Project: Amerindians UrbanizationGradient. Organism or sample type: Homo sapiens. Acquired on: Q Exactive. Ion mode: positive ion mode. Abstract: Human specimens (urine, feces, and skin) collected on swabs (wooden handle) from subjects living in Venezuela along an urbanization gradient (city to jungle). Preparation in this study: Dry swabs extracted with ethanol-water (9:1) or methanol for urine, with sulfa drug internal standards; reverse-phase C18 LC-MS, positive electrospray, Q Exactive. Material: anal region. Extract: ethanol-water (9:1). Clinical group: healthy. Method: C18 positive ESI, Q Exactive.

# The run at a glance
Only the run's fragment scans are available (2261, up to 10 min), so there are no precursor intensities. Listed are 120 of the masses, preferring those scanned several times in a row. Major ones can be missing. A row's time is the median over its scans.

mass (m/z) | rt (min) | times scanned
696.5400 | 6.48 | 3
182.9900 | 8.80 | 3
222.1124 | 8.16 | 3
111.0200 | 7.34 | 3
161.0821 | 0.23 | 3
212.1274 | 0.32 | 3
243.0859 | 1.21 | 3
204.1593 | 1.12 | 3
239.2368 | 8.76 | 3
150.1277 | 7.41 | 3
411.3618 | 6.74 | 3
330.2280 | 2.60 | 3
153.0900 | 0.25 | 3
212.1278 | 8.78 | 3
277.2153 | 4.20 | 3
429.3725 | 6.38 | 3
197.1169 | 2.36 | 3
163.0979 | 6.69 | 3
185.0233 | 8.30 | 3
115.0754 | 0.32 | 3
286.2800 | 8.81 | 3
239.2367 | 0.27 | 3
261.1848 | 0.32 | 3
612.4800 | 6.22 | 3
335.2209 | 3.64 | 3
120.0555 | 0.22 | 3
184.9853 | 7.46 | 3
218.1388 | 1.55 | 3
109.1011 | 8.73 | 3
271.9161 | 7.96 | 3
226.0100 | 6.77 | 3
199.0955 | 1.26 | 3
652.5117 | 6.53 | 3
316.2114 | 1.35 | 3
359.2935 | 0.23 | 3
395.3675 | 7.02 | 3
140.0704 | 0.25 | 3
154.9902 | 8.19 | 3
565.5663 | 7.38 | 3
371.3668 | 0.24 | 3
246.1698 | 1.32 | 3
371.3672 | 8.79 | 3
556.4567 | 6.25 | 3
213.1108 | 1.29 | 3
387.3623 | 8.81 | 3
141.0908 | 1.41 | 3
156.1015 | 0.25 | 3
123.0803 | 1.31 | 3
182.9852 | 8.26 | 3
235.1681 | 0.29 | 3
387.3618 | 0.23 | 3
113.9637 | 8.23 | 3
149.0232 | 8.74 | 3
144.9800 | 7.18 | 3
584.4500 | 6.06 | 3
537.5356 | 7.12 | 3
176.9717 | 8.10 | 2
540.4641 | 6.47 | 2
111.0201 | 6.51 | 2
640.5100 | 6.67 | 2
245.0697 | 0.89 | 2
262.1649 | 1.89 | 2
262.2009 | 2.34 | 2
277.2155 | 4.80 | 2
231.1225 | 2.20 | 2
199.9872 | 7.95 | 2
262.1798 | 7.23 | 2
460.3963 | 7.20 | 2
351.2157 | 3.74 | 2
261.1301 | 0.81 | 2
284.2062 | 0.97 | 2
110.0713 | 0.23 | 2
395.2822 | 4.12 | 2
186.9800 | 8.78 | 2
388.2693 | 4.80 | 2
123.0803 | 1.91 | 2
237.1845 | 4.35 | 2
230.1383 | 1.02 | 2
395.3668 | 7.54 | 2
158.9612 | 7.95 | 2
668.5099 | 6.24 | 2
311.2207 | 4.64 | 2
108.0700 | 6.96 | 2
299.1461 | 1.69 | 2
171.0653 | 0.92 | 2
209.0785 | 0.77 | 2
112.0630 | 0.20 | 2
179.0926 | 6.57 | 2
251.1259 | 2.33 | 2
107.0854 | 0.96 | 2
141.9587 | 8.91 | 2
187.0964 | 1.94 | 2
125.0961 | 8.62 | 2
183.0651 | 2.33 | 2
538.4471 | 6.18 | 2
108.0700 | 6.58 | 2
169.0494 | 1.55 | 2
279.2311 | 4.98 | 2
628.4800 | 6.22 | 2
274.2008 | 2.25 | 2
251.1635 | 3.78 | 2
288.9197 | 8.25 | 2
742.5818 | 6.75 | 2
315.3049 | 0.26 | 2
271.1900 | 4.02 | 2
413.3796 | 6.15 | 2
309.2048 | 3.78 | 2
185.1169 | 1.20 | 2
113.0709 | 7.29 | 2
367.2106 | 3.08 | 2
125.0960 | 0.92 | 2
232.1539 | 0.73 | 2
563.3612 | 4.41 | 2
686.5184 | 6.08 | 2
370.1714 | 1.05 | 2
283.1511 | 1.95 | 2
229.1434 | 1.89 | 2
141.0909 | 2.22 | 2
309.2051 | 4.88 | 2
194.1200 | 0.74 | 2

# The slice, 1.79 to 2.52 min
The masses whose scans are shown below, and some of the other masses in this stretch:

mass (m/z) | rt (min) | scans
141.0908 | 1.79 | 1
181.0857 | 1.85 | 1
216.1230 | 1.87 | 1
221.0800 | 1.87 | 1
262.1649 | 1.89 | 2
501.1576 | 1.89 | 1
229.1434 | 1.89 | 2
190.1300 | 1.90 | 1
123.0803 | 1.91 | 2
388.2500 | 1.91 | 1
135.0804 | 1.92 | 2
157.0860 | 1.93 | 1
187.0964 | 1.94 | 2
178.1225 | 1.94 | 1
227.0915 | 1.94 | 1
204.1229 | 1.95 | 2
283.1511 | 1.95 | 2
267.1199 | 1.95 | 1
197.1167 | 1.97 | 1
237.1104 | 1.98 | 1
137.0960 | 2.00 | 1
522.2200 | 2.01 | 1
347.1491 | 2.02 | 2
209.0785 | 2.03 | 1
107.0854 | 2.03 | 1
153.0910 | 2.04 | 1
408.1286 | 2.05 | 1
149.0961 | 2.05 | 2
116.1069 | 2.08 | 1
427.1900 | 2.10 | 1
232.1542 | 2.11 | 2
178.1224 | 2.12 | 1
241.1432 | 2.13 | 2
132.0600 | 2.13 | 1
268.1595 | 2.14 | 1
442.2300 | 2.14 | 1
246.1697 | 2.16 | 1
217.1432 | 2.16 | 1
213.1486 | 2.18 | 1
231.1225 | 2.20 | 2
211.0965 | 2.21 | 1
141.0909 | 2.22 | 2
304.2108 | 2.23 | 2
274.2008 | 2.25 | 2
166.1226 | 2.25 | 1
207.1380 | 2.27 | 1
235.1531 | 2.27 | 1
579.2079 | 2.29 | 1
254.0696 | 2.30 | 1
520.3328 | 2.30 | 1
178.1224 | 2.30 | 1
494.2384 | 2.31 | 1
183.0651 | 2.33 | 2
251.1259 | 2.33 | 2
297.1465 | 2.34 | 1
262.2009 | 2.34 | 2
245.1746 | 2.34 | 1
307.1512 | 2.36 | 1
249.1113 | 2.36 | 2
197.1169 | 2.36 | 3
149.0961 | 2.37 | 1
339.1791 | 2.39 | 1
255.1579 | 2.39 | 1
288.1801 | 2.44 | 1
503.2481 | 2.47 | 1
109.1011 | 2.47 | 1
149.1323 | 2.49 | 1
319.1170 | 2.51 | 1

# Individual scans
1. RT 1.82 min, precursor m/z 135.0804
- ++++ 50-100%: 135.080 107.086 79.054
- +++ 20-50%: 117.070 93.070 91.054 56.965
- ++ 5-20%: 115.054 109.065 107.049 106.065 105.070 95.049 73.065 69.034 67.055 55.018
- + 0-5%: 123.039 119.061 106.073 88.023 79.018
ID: The ion is C9H11O+.
Peak assignments: 55.018: C3H3O+ (C6H8 lost); 67.055: C5H7+ (C4H4O lost); 69.034: C4H5O+ (C5H6 lost); 79.018: C5H3O+ (C4H8 lost); 79.054: C6H7+ (C3H4O lost); 91.054: C7H7+ (C2H4O lost); 93.070: C7H9+ (C2H2O lost); 95.049: C6H7O+ (C3H4 lost); 105.070: C8H9+ (CH2O lost); 107.049: C7H7O+ (C2H4 lost); 107.086: C8H11+ (CO lost); 109.065: C7H9O+ (C2H2 lost); 117.070: C9H9+ (H2O lost); 135.080: C9H11O+ precursor

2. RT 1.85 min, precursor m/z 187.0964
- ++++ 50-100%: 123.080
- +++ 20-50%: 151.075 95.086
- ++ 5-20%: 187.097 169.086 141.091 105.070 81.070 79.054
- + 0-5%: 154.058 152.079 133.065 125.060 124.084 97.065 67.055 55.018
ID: The ion is C9H15O4+.
Peak assignments: 79.054: C6H7+ (C3H8O4 lost); 81.070: C6H9+ (C3H6O4 lost); 95.086: C7H11+ (C2H4O4 lost); 105.070: C8H9+; 141.091: C8H13O2+ (CH2O2 lost); 151.075: C9H11O2+ (2 H2O lost); 169.086: C9H13O3+ (H2O lost); 187.097: C9H15O4+ precursor

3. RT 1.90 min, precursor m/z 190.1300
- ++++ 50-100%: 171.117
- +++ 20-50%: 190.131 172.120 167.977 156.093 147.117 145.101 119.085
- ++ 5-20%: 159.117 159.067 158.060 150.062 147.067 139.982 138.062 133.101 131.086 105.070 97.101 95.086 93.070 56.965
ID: Tentative composition C13H17O+. The selected precursor is its M+1 isotope peak.

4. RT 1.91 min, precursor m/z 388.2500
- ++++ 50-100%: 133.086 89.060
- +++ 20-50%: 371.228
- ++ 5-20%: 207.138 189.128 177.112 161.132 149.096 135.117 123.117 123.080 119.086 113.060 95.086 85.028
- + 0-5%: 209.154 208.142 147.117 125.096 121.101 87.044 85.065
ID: By mass alone: 161.132 C12H17+, 123.117 C9H15+, 119.086 C9H11+, 95.086 C7H11+, 89.060 C4H9O2+, 85.028 C4H5O2+. Tentative formulas, best first: C20H38NO4S+ 0.22. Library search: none.

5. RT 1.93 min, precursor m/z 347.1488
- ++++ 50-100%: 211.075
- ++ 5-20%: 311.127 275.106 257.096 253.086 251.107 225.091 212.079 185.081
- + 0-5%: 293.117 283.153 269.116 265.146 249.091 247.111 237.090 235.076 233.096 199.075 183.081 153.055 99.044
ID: [M+H]+ of C19H22O6; a weak lead is Oc1ccc2cc1-c1cc(ccc1O)CC(O)C(O)CC(O)C(O)C2 or something close to it.
Peak assignments: 185.081: C9H13O4+ (C10H10O2 lost); 211.075: C14H11O2+ (C5H12O4 lost); 225.091: C15H13O2+ (C4H10O4 lost); 251.107: C17H15O2+; 253.086: C16H13O3+; 257.096: C19H13O+; 275.106: C19H15O2+; 293.117: C19H17O3+ (3 H2O lost); 311.127: C19H19O4+ (2 H2O lost)
Structure candidates for C19H22O6 [M+H]+, most likely first: Oc1ccc2cc1-c1cc(ccc1O)CC(O)C(O)CC(O)C(O)C2, p=0.35; Oc1ccc2cc1-c1cc(ccc1O)CC(O)C(O)C(O)CC(O)C2, p=0.11; other, p=0.54

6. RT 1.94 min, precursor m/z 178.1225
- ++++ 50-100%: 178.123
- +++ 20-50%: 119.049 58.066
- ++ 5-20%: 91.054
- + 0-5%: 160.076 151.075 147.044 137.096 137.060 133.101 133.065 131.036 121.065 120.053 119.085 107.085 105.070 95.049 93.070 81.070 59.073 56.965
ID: The ion is C11H16NO+.
Peak assignments: 58.066: C3H8N+ (C8H8O lost); 91.054: C7H7+ (C4H9NO lost); 105.070: C8H9+ (C3H7NO lost); 119.049: C8H7O+ (C3H9N lost); 119.085: C9H11+ (C2H5NO lost); 178.123: C11H16NO+ precursor
Structure candidates for C11H16NO [M]+, most likely first: (2-formylphenyl)methyl-trimethylazanium, C[N+](C)(C)Cc1ccccc1C=O, p=0.16; trimethyl(phenacyl)azanium, C[N+](C)(C)CC(=O)c1ccccc1, p=0.09; (3-formylphenyl)methyl-trimethylazanium, C[N+](C)(C)Cc1cccc(C=O)c1, p=0.06; other, p=0.69

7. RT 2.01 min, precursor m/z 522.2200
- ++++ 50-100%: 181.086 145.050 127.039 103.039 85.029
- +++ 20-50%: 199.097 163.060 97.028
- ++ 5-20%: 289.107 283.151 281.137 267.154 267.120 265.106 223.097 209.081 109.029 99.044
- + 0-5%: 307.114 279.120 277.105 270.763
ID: Likely formula C22H32O13 ([M+NH4]+, ion C22H36NO13+).
Peak assignments: 85.029: C4H5O2+; 97.028: C5H5O2+; 99.044: C5H7O2+; 103.039: C4H7O3+; 109.029: C6H5O2+; 127.039: C6H7O3+; 145.050: C6H9O4+; 163.060: C6H11O5+; 181.086: C10H13O3+; 199.097: C10H15O4+; 209.081: C11H13O4+; 223.097: C12H15O4+; 265.106: C14H17O5+

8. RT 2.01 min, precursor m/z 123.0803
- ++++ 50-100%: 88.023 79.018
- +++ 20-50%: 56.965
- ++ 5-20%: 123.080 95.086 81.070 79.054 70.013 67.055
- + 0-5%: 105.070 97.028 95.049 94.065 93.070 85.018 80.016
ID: Likely formula C8H10O ([M+H]+, ion C8H11O+).
Peak assignments: 67.055: C5H7+ (C3H4O lost); 79.018: C5H3O+ (C3H8 lost); 79.054: C6H7+ (C2H4O lost); 81.070: C6H9+ (C2H2O lost); 95.086: C7H11+ (CO lost)

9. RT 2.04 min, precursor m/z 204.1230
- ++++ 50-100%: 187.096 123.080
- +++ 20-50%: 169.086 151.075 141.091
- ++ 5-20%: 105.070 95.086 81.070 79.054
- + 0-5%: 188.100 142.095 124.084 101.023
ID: The ion is C9H18NO4+.
Peak assignments: 79.054: C6H7+; 81.070: C6H9+ (C3H9NO4 lost); 95.086: C7H11+ (C2H7NO4 lost); 105.070: C8H9+; 141.091: C8H13O2+ (CH5NO2 lost); 151.075: C9H11O2+ (2 H2O + NH3 lost); 169.086: C9H13O3+ (H2O + NH3 lost); 187.096: C9H15O4+ (NH3 lost)

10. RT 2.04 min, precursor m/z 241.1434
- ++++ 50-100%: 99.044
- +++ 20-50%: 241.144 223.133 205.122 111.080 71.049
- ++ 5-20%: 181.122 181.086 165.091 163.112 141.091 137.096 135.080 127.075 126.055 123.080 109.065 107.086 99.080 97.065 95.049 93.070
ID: The ion is C13H21O4+.
Peak assignments: 71.049: C4H7O+ (C9H14O3 lost); 93.070: C7H9+ (C6H12O4 lost); 95.049: C6H7O+ (C7H14O3 lost); 97.065: C6H9O+ (C7H12O3 lost); 99.044: C5H7O2+ (C8H14O2 lost); 99.080: C6H11O+ (C7H10O3 lost); 107.086: C8H11+ (C5H10O4 lost); 109.065: C7H9O+ (C6H12O3 lost); 111.080: C7H11O+ (C6H10O3 lost); 127.075: C7H11O2+ (C6H10O2 lost); 135.080: C9H11O+ (C4H10O3 lost); 137.096: C9H13O+ (C4H8O3 lost); 141.091: C8H13O2+ (C5H8O2 lost); 163.112: C11H15O+ (C2H6O3 lost); 165.091: C10H13O2+ (C3H8O2 lost); 181.086: C10H13O3+ (C3H8O lost); 181.122: C11H17O2+ (C2H4O2 lost); 205.122: C13H17O2+ (2 H2O lost); 223.133: C13H19O3+ (H2O lost); 241.144: C13H21O4+ precursor

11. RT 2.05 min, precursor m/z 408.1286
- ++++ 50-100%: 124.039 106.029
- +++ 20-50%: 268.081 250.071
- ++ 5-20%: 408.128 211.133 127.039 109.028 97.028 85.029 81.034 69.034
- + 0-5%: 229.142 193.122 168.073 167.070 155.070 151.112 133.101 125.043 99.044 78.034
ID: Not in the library, but it fragments like Poliothrysoside (O=C(OCC1OC(Oc2ccc(O)cc2CO)C(O)C(O)C1O)c1ccccc1) offset by +0.9952 = +N -CH. Formula C19H21NO9, [M+H]+. Treat the relationship as a lead only.
Peak assignments: 78.034: C5H4N+; 81.034: C5H5O+; 85.029: C4H5O2+; 97.028: C5H5O2+; 106.029: C6H4NO+; 109.028: C6H5O2+; 124.039: C6H6NO2+; 127.039: C6H7O3+; 250.071: C12H12NO5+ (C7H10O4 lost); 268.081: C12H14NO6+ (C7H8O3 lost); 408.128: C19H22NO9+ precursor

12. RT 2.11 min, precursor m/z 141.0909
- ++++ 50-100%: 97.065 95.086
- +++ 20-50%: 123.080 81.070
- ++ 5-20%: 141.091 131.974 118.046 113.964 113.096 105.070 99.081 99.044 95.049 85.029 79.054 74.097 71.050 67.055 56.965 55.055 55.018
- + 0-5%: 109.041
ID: The ion is C8H13O2+.
Peak assignments: 55.018: C3H3O+ (C5H10O lost); 55.055: C4H7+ (C4H6O2 lost); 67.055: C5H7+ (C3H6O2 lost); 71.050: C4H7O+ (C4H6O lost); 79.054: C6H7+ (C2H6O2 lost); 81.070: C6H9+ (C2H4O2 lost); 85.029: C4H5O2+ (C4H8 lost); 95.049: C6H7O+ (C2H6O lost); 95.086: C7H11+ (CH2O2 lost); 97.065: C6H9O+ (C2H4O lost); 99.044: C5H7O2+ (C3H6 lost); 99.081: C6H11O+ (C2H2O lost); 105.070: C8H9+ (2 H2O lost); 113.096: C7H13O+ (CO lost); 141.091: C8H13O2+ precursor

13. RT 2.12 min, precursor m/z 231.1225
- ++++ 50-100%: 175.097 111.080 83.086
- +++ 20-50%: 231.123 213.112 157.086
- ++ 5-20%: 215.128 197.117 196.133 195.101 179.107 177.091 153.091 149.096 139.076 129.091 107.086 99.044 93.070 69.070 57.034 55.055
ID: Likely formula C11H18O5 ([M+H]+, ion C11H19O5+).
Peak assignments: 55.055: C4H7+ (C7H12O5 lost); 57.034: C3H5O+ (C8H14O4 lost); 69.070: C5H9+ (C6H10O5 lost); 83.086: C6H11+ (C5H8O5 lost); 93.070: C7H9+ (C4H10O5 lost); 99.044: C5H7O2+ (C6H12O3 lost); 107.086: C8H11+ (C3H8O5 lost); 111.080: C7H11O+ (C4H8O4 lost); 129.091: C7H13O2+ (C4H6O3 lost); 139.076: C8H11O2+ (C3H8O3 lost); 149.096: C10H13O+; 153.091: C9H13O2+ (C2H6O3 lost); 157.086: C8H13O3+ (C3H6O2 lost); 175.097: C8H15O4+ (C3H4O lost); 177.091: C11H13O2+ (3 H2O lost); 195.101: C11H15O3+ (2 H2O lost); 213.112: C11H17O4+ (H2O lost); 231.123: C11H19O5+ precursor
Structure candidates for C11H18O5 [M+H]+, most likely first: 8-(oxiran-2-ylmethoxy)-8-oxooctanoic acid, O=C(O)CCCCCCC(=O)OCC1CO1, p=0.28; other, p=0.72

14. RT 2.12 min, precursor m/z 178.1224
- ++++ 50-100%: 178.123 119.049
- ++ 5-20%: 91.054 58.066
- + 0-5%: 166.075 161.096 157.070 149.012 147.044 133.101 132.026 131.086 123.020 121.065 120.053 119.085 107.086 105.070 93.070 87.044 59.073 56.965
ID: The ion is C11H16NO+.
Peak assignments: 58.066: C3H8N+ (C8H8O lost); 91.054: C7H7+ (C4H9NO lost); 105.070: C8H9+ (C3H7NO lost); 119.049: C8H7O+ (C3H9N lost); 119.085: C9H11+ (C2H5NO lost); 131.086: C10H11+ (CH5NO lost); 178.123: C11H16NO+ precursor
Structure candidates for C11H16NO [M]+, most likely first: (2-formylphenyl)methyl-trimethylazanium, C[N+](C)(C)Cc1ccccc1C=O, p=0.16; trimethyl(phenacyl)azanium, C[N+](C)(C)CC(=O)c1ccccc1, p=0.09; (3-formylphenyl)methyl-trimethylazanium, C[N+](C)(C)Cc1cccc(C=O)c1, p=0.06; other, p=0.69

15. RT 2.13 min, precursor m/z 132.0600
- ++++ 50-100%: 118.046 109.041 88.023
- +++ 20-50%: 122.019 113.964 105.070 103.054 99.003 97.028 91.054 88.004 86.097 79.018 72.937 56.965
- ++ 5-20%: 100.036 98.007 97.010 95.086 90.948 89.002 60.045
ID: No confident formula. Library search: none.

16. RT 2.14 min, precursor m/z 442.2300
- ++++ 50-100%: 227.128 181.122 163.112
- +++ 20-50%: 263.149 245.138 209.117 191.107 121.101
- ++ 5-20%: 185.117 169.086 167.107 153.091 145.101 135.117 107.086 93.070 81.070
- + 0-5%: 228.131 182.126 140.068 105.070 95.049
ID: Likely formula C18H32O11 ([M+NH4]+, ion C18H36NO11+).
Peak assignments: 81.070: C6H9+; 93.070: C7H9+; 95.049: C6H7O+; 105.070: C8H9+; 107.086: C8H11+; 145.101: C11H13+; 153.091: C9H13O2+; 163.112: C11H15O+; 167.107: C10H15O2+; 169.086: C9H13O3+; 181.122: C11H17O2+; 185.117: C10H17O3+; 191.107: C12H15O2+; 209.117: C12H17O3+; 227.128: C12H19O4+; 245.138: C12H21O5+ (C6H15NO6 lost); 263.149: C12H23O6+ (C6H13NO5 lost)

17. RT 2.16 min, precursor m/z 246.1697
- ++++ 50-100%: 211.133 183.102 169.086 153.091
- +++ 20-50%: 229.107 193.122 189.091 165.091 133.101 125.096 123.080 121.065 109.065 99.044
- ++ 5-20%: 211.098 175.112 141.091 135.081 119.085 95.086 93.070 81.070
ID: Likely formula C12H20O4 ([M+NH4]+, ion C12H24NO4+).
Peak assignments: 81.070: C6H9+ (C6H15NO4 lost); 93.070: C7H9+; 95.086: C7H11+ (C5H13NO4 lost); 99.044: C5H7O2+ (C7H17NO2 lost); 109.065: C7H9O+; 119.085: C9H11+; 121.065: C8H9O+; 135.081: C9H11O+; 141.091: C8H13O2+ (C4H11NO2 lost); 153.091: C9H13O2+; 165.091: C10H13O2+; 169.086: C9H13O3+; 175.112: C12H15O+; 183.102: C10H15O3+; 193.122: C12H17O2+ (2 H2O + NH3 lost); 211.133: C12H19O3+ (H2O + NH3 lost)

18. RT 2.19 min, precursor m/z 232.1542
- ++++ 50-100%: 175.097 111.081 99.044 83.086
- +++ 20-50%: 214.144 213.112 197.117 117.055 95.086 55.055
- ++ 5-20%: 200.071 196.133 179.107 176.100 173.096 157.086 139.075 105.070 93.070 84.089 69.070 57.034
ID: The ion is C11H22NO4+.
Peak assignments: 55.055: C4H7+ (C7H15NO4 lost); 57.034: C3H5O+ (C8H17NO3 lost); 69.070: C5H9+ (C6H13NO4 lost); 83.086: C6H11+ (C5H11NO4 lost); 93.070: C7H9+; 95.086: C7H11+ (C4H11NO4 lost); 99.044: C5H7O2+ (C6H15NO2 lost); 105.070: C8H9+; 111.081: C7H11O+ (C4H11NO3 lost); 117.055: C5H9O3+ (C6H13NO lost); 139.075: C8H11O2+; 157.086: C8H13O3+ (C3H9NO lost); 175.097: C8H15O4+ (C3H7N lost); 179.107: C11H15O2+ (2 H2O + NH3 lost); 196.133: C11H18NO2+ (2 H2O lost); 197.117: C11H17O3+ (H2O + NH3 lost); 214.144: C11H20NO3+ (H2O lost)

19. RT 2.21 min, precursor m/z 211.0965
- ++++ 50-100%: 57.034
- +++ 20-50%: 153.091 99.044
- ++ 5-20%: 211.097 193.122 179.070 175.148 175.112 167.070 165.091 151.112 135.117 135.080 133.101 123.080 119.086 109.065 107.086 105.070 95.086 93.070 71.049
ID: The ion is C11H15O4+.
Peak assignments: 57.034: C3H5O+ (C8H10O3 lost); 71.049: C4H7O+ (C7H8O3 lost); 93.070: C7H9+ (C4H6O4 lost); 95.086: C7H11+ (C4H4O4 lost); 99.044: C5H7O2+ (C6H8O2 lost); 105.070: C8H9+ (C3H6O4 lost); 107.086: C8H11+ (C3H4O4 lost); 109.065: C7H9O+ (C4H6O3 lost); 119.086: C9H11+ (C2H4O4 lost); 135.080: C9H11O+ (C2H4O3 lost); 153.091: C9H13O2+ (C2H2O2 lost); 165.091: C10H13O2+ (CH2O2 lost); 167.070: C9H11O3+ (C2H4O lost); 179.070: C10H11O3+ (CH4O lost); 211.097: C11H15O4+ precursor

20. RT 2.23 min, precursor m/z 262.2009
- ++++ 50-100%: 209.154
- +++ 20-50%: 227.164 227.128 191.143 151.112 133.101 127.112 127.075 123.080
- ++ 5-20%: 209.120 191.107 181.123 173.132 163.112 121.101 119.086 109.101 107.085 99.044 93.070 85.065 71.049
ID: Likely formula C13H24O4 ([M+NH4]+, ion C13H28NO4+).
Peak assignments: 71.049: C4H7O+ (C9H21NO3 lost); 85.065: C5H9O+ (C8H19NO3 lost); 93.070: C7H9+; 99.044: C5H7O2+; 107.085: C8H11+; 109.101: C8H13+; 119.086: C9H11+; 127.075: C7H11O2+; 127.112: C8H15O+ (C5H13NO3 lost); 151.112: C10H15O+; 163.112: C11H15O+; 173.132: C13H17+; 181.123: C11H17O2+; 191.143: C13H19O+; 209.154: C13H21O2+ (2 H2O + NH3 lost); 227.164: C13H23O3+ (H2O + NH3 lost)

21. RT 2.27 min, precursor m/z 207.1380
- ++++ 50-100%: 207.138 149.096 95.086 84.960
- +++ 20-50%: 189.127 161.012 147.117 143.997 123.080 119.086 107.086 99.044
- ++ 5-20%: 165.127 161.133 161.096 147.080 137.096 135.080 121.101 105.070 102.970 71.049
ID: The ion is C13H19O2+.
Peak assignments: 71.049: C4H7O+ (C9H12O lost); 95.086: C7H11+ (C6H8O2 lost); 99.044: C5H7O2+ (C8H12 lost); 105.070: C8H9+ (C5H10O2 lost); 107.086: C8H11+ (C5H8O2 lost); 119.086: C9H11+ (C4H8O2 lost); 135.080: C9H11O+ (C4H8O lost); 137.096: C9H13O+ (C4H6O lost); 147.080: C10H11O+ (C3H8O lost); 147.117: C11H15+ (C2H4O2 lost); 149.096: C10H13O+ (C3H6O lost); 161.096: C11H13O+ (C2H6O lost); 161.133: C12H17+ (CH2O2 lost); 165.127: C11H17O+ (C2H2O lost); 189.127: C13H17O+ (H2O lost); 207.138: C13H19O2+ precursor

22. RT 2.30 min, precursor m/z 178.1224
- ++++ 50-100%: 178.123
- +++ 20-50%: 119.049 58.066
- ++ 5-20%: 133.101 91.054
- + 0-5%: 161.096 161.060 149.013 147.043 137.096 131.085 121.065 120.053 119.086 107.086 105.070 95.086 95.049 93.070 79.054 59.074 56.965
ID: The ion is C11H16NO+.
Peak assignments: 58.066: C3H8N+ (C8H8O lost); 91.054: C7H7+ (C4H9NO lost); 105.070: C8H9+ (C3H7NO lost); 107.086: C8H11+ (C3H5NO lost); 119.049: C8H7O+ (C3H9N lost); 119.086: C9H11+ (C2H5NO lost); 161.096: C11H13O+ (NH3 lost); 178.123: C11H16NO+ precursor
Structure candidates for C11H16NO [M]+, most likely first: (2-formylphenyl)methyl-trimethylazanium, C[N+](C)(C)Cc1ccccc1C=O, p=0.16; trimethyl(phenacyl)azanium, C[N+](C)(C)CC(=O)c1ccccc1, p=0.09; (3-formylphenyl)methyl-trimethylazanium, C[N+](C)(C)Cc1cccc(C=O)c1, p=0.06; other, p=0.69

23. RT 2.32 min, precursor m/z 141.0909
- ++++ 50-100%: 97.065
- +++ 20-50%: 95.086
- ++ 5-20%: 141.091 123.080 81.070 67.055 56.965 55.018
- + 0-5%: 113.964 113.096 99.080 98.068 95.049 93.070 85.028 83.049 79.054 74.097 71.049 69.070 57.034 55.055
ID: The ion is C8H13O2+.
Peak assignments: 55.018: C3H3O+ (C5H10O lost); 67.055: C5H7+ (C3H6O2 lost); 81.070: C6H9+ (C2H4O2 lost); 95.049: C6H7O+ (C2H6O lost); 95.086: C7H11+ (CH2O2 lost); 97.065: C6H9O+ (C2H4O lost); 141.091: C8H13O2+ precursor

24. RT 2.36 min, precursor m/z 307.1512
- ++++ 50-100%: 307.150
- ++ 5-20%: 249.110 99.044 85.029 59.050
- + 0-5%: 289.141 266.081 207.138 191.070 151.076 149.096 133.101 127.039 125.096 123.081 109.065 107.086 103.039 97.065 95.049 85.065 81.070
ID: Likely formula C15H24O5 ([M+Na]+, ion C15H24NaO5+).
Peak assignments: 59.050: C3H7O+; 81.070: C6H9+; 85.029: C4H5O2+; 85.065: C5H9O+; 95.049: C6H7O+; 97.065: C6H9O+; 99.044: C5H7O2+; 103.039: C4H7O3+; 107.086: C8H11+; 109.065: C7H9O+ (C8H15NaO4 lost); 127.039: C6H7O3+ (C9H17NaO2 lost); 149.096: C10H13O+ (C5H11NaO4 lost); 151.076: C9H11O2+ (C6H13NaO3 lost); 207.138: C13H19O2+ (C2H5NaO3 lost); 249.110: C12H18NaO4+ (C3H6O lost); 289.141: C15H22NaO4+ (H2O lost); 307.150: C15H24NaO5+ precursor

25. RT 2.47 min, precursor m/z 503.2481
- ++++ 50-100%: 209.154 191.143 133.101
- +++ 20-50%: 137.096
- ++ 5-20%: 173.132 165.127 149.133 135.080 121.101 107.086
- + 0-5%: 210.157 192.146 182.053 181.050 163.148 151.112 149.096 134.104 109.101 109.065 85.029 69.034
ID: The ion is C24H39O11+.
Peak assignments: 107.086: C8H11+; 135.080: C9H11O+; 137.096: C9H13O+; 149.133: C11H17+; 165.127: C11H17O+; 173.132: C13H17+; 191.143: C13H19O+; 209.154: C13H21O2+

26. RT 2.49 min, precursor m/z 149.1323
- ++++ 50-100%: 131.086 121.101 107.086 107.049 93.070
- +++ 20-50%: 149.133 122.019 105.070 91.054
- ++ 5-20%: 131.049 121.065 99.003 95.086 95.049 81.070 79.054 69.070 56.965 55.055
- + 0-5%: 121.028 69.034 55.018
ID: The ion is C11H17+.
Peak assignments: 55.055: C4H7+ (C7H10 lost); 69.070: C5H9+ (C6H8 lost); 79.054: C6H7+ (C5H10 lost); 81.070: C6H9+ (C5H8 lost); 91.054: C7H7+ (C4H10 lost); 93.070: C7H9+ (C4H8 lost); 95.086: C7H11+ (C4H6 lost); 105.070: C8H9+ (C3H8 lost); 107.086: C8H11+ (C3H6 lost); 149.133: C11H17+ precursor

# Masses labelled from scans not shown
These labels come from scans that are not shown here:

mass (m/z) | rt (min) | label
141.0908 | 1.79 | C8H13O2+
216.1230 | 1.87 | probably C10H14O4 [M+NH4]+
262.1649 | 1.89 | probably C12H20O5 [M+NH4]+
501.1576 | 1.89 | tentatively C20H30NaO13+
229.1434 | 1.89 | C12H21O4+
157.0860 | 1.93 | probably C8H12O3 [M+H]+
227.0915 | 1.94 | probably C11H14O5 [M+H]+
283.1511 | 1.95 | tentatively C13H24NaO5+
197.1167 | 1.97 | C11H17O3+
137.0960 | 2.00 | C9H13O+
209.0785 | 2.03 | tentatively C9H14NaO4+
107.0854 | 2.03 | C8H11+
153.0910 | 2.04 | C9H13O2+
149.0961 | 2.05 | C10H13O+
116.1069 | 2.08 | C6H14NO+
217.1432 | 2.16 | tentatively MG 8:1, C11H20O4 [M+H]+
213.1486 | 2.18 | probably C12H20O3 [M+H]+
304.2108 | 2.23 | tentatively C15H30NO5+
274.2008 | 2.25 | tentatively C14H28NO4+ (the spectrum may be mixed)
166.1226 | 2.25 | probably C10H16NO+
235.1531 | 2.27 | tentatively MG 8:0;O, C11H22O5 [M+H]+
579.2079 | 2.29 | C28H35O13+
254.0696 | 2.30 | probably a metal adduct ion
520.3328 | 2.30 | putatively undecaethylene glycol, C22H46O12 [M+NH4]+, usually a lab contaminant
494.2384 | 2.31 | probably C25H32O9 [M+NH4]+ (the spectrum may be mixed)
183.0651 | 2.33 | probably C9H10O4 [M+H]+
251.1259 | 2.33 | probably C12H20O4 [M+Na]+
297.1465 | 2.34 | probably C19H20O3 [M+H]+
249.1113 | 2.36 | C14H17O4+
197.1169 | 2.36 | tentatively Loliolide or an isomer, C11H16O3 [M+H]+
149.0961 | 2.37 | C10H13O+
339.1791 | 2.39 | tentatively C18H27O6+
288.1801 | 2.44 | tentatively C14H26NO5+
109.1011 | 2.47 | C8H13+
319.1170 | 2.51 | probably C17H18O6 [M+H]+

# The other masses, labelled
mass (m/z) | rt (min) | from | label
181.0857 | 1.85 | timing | probably [M+H-H2O]+ of the molecule that gives 216.1230 (C10H14O4)
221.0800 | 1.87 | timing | probably [M+Na]+ of the molecule that gives 216.1230 (C10H14O4)
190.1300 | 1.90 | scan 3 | perhaps an isotope peak of C13H17O+
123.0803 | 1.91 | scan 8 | probably C8H10O [M+H]+
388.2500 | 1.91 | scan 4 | unlabelled
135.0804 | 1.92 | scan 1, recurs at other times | C9H11O+ (perhaps background, or a peak's tail)
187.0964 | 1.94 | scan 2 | C9H15O4+
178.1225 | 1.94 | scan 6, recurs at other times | C11H16NO+ (perhaps background, or a peak's tail)
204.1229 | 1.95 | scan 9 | C9H18NO4+
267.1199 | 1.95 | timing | probably [M+Na]+ of the molecule that gives 262.1649 (C12H20O5)
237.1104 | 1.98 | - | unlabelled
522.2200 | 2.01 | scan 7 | probably C22H32O13 [M+NH4]+
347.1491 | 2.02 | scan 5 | tentatively Oc1ccc2cc1-c1cc(ccc1O)CC(O)C(O)CC(O)C(O)C2 or an isomer, C19H22O6 [M+H]+
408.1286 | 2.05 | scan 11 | probably C19H21NO9 [M+H]+
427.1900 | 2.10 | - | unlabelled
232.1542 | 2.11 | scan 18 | C11H22NO4+
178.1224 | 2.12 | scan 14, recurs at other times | C11H16NO+ (perhaps background, or a peak's tail)
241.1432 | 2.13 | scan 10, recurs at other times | C13H21O4+ (perhaps background, or a peak's tail)
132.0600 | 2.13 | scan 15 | unlabelled
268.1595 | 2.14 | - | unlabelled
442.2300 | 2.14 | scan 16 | probably C18H32O11 [M+NH4]+
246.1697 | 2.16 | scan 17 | probably C12H20O4 [M+NH4]+
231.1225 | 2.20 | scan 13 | probably C11H18O5 [M+H]+
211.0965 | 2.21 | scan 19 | C11H15O4+
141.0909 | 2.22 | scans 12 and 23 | C8H13O2+
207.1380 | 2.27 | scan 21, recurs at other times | C13H19O2+ (perhaps background, or a peak's tail)
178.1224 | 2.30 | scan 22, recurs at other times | C11H16NO+ (perhaps background, or a peak's tail)
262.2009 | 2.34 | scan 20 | probably C13H24O4 [M+NH4]+
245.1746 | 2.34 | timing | probably [M+H]+ of the molecule that gives 262.2009 (C13H24O4)
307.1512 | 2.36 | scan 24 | probably C15H24O5 [M+Na]+
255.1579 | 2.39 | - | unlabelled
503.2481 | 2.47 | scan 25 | C24H39O11+
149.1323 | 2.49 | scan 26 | C11H17+

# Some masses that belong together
- At 1.87 min, 3 masses probably come from one molecule, C10H14O4: 216.1230 [M+NH4]+, 221.0800 [M+Na]+ and 181.0857 [M+H-H2O]+.
- At 1.89 min, 2 masses probably come from one molecule, C12H20O5: 262.1649 [M+NH4]+ and 267.1199 [M+Na]+.
- At 2.34 min, 2 masses probably come from one molecule, C13H24O4: 262.2009 [M+NH4]+ and 245.1746 [M+H]+.